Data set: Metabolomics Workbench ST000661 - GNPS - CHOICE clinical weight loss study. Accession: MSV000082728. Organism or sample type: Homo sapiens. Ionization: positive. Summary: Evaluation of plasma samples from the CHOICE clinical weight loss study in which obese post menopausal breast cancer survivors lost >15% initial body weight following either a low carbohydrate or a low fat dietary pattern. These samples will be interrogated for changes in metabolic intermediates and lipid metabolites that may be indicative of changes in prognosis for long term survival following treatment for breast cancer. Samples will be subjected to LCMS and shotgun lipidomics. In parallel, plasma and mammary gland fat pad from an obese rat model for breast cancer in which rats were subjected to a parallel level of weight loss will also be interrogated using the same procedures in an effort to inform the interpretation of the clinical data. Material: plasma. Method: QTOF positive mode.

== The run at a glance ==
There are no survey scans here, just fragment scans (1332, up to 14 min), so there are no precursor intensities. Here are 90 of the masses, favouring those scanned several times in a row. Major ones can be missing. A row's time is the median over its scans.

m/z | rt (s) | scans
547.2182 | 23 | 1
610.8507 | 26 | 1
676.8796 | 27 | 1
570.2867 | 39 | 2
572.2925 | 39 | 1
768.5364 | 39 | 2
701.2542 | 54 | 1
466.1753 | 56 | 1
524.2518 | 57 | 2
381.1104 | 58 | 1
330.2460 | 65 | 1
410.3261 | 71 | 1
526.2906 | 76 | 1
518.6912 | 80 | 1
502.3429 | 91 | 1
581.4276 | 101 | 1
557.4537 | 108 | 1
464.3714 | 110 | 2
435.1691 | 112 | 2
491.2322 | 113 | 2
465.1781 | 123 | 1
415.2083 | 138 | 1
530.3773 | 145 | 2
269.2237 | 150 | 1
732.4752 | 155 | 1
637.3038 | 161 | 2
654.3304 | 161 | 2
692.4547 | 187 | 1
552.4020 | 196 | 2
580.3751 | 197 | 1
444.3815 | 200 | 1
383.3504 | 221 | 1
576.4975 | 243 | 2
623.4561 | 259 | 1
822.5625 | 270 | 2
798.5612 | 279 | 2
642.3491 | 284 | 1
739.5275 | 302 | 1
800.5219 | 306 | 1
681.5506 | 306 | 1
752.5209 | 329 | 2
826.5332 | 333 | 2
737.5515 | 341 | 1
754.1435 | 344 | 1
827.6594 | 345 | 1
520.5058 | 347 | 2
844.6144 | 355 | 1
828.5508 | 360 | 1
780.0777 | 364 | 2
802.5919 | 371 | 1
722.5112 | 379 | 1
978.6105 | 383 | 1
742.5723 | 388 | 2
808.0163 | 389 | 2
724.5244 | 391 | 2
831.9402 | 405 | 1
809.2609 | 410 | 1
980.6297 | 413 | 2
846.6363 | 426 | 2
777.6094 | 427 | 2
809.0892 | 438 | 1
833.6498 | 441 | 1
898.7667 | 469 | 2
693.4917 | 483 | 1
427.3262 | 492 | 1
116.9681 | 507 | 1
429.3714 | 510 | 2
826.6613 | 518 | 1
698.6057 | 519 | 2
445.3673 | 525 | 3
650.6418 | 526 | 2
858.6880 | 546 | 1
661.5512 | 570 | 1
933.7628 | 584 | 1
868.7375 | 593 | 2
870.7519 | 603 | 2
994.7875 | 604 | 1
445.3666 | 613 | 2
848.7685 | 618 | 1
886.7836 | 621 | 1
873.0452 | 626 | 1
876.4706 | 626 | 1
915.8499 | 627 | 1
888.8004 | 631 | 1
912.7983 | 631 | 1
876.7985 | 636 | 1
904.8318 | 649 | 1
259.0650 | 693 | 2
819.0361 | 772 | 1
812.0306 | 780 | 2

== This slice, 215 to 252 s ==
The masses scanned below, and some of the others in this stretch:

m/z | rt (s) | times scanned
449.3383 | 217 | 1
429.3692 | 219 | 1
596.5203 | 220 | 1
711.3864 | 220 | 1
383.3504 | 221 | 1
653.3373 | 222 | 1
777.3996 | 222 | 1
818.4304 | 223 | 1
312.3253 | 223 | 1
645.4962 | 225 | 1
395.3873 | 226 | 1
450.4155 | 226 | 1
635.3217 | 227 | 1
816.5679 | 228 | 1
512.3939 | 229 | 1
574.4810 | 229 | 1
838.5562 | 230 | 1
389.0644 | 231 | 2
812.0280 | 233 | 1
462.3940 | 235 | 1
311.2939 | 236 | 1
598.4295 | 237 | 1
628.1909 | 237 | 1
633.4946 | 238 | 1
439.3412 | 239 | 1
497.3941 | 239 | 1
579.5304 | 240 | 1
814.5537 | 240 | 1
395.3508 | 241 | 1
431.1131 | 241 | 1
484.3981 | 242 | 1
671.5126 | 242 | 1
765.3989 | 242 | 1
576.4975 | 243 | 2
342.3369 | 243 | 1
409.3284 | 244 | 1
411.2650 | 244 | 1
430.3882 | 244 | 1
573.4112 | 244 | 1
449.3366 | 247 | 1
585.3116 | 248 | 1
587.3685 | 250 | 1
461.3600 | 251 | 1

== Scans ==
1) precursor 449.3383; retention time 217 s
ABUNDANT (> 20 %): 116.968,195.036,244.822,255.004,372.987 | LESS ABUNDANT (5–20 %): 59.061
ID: Ion formula probably C29H46NaO2+. Another ion of the same compound would help confirm this.

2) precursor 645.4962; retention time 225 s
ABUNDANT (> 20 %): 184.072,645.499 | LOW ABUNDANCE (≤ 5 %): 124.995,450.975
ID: Composition C35H70N2O6P+; not identified further. This scan alone may not settle the call.

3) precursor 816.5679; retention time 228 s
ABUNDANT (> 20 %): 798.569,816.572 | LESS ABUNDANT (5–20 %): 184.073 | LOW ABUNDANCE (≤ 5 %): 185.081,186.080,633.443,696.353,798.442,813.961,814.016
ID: Ion formula probably C44H81NO10P+. The selected precursor is its M+2 isotope peak.

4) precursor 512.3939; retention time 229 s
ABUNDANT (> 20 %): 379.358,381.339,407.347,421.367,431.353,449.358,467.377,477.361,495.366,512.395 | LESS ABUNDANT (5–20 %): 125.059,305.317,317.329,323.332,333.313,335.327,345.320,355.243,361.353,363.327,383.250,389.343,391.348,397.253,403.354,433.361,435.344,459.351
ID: Formula: undetermined. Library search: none.

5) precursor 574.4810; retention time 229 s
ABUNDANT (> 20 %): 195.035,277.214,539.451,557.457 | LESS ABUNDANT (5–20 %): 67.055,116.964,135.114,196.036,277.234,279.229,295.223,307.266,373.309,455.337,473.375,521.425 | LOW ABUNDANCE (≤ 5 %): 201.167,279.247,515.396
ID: Composition C36H64NO4+; not identified further. This scan alone may not settle the call.

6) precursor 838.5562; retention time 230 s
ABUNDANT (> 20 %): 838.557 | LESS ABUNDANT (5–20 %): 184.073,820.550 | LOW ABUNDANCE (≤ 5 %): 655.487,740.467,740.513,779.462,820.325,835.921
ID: C46H81NO10P+; most likely C46H80NO10P as [M+H]+. No structure assigned. Class: Glycerophospholipids.
Fragment ions:
- 184.073: C5H15NO4P+
- 655.487: C41H68O4P+
- 740.467: C43H67NO7P+
- 820.550: C46H79NO9P+ (loss of H2O)
- 838.557: precursor

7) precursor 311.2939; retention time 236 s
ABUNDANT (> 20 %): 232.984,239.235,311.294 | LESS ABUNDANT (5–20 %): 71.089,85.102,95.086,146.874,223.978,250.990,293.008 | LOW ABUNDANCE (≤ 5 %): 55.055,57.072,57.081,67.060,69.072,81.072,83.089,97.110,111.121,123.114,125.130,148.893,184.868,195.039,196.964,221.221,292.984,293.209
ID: Composition C20H39O2+; not identified further. This scan alone may not settle the call.

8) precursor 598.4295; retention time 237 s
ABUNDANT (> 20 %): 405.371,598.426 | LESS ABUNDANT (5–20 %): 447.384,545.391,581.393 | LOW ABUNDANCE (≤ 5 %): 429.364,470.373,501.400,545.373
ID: C33H60NO8+; most likely C33H56O8 as [M+NH4]+. No structure assigned.
Structure candidates for C33H56O8 [M+NH4]+, most likely first:
- CCCCCCCCCCCCCCCCCCCCCc1cc(O)cc(OC2OC(C(=O)O)C(O)C(O)C2O)c1 (in silico) (21%)
- something else (79%)
Fragment ions:
- 405.371: C27H49O2+
- 447.384: C29H51O3+
- 598.426: precursor

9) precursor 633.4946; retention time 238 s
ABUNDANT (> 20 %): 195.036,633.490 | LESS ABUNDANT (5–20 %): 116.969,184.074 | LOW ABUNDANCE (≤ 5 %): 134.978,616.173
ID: C34H70N2O6P+; most likely C34H69N2O6P as [M+H]+. No structure assigned. This scan alone may not settle the call.
Fragment ions:
- 184.074: C5H15NO4P+

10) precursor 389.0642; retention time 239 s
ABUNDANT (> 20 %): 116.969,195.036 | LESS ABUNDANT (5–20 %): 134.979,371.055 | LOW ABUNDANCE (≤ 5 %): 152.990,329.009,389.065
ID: Possibly a dimer of the ion at 195.036. Neutral losses: H2O to 371.055. Formula: undetermined. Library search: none.

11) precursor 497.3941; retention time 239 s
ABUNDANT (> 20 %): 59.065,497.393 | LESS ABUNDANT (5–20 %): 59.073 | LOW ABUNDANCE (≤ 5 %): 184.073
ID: Composition C28H53N2O5+; not identified further. Another ion of the same compound would help confirm this.

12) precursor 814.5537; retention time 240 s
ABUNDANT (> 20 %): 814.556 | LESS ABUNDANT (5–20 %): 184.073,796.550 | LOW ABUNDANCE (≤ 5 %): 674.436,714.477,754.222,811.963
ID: Ion formula probably C44H81NO10P+. Class: Glycerophospholipids.
Fragment ions:
- 184.073: C5H15NO4P+
- 796.550: C44H79NO9P+ (loss of H2O)
- 814.556: precursor

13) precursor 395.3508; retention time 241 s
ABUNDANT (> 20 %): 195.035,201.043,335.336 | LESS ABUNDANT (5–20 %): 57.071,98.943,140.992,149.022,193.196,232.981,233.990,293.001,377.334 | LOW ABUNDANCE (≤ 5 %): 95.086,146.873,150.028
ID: Ion formula probably C25H47O3+. This scan alone may not settle the call. Much of the strong signal is not assigned to this ion.

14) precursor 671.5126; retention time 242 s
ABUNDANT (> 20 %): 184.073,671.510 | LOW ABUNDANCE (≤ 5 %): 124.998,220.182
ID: C37H72N2O6P+; most likely C37H71N2O6P as [M+H]+. No structure assigned.
Fragment ions:
- 124.998: C4HN2O3+
- 184.073: C5H15NO4P+
- 671.510: precursor

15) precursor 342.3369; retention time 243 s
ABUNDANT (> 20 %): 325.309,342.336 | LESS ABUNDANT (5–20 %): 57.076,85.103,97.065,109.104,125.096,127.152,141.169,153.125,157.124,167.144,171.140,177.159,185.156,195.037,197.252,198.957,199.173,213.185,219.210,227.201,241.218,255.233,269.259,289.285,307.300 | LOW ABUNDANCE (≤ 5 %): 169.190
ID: Composition C21H44NO2+; not identified further. This scan alone may not settle the call.

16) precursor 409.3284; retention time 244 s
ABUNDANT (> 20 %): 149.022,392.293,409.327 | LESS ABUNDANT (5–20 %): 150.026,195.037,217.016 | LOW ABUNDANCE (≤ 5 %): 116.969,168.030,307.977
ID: Ion formula probably C23H46NaO4+. Another ion of the same compound would help confirm this.

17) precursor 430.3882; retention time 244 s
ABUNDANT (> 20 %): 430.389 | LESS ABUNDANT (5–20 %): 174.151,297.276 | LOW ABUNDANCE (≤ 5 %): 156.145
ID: Composition C25H52NO4+; not identified further. This scan alone may not settle the call.

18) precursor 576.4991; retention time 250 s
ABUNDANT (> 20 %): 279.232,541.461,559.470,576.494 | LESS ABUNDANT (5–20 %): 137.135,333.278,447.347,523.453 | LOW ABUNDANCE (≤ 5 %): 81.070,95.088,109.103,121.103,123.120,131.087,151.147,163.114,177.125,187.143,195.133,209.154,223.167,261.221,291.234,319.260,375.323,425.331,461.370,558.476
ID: Ranked ion formulas (unconfirmed): C36H66NO4+, score 0.84. Top candidate: [M+NH4]+ of C36H62O4. If C36H66NO4+: assigned product ions: 559.470 C36H63O4+, 541.461 C36H61O3+, 523.453 C36H59O2+, 447.347 C28H47O4+, 333.278 C22H37O2+, 279.232 C18H31O2+, 131.087 C10H11+. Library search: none. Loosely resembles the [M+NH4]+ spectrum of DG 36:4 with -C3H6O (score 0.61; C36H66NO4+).

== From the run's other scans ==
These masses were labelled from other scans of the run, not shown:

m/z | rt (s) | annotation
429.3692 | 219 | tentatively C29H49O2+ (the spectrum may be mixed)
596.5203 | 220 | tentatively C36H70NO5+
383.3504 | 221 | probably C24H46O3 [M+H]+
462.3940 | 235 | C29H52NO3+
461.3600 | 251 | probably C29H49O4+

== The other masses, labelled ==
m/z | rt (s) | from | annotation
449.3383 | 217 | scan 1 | tentatively C29H46NaO2+
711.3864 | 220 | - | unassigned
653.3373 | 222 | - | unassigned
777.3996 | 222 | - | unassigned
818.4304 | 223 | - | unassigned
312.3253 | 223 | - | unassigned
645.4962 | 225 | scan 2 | probably C35H70N2O6P+
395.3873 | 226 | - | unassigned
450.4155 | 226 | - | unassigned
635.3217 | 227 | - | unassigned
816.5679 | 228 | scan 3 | perhaps an isotope peak of C44H81NO10P+
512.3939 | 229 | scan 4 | unassigned
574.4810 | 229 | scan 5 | probably C36H64NO4+
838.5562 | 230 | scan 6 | probably C46H80NO10P [M+H]+
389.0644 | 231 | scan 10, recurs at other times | unassigned (perhaps background, or a peak's tail)
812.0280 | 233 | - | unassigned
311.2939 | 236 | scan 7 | probably C20H39O2+
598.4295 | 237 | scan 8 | probably C33H56O8 [M+NH4]+
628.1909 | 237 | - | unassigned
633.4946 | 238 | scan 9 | probably C34H69N2O6P [M+H]+
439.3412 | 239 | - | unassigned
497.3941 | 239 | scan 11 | probably C28H53N2O5+
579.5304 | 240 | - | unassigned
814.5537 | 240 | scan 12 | tentatively C44H81NO10P+
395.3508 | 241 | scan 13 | tentatively C25H47O3+ (the spectrum may be mixed)
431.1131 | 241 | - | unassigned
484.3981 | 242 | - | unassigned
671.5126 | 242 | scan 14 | probably C37H71N2O6P [M+H]+
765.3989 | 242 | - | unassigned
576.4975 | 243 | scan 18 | unassigned
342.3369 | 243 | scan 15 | probably C21H44NO2+
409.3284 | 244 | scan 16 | tentatively C23H46NaO4+
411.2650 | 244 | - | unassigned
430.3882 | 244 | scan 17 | probably C25H52NO4+
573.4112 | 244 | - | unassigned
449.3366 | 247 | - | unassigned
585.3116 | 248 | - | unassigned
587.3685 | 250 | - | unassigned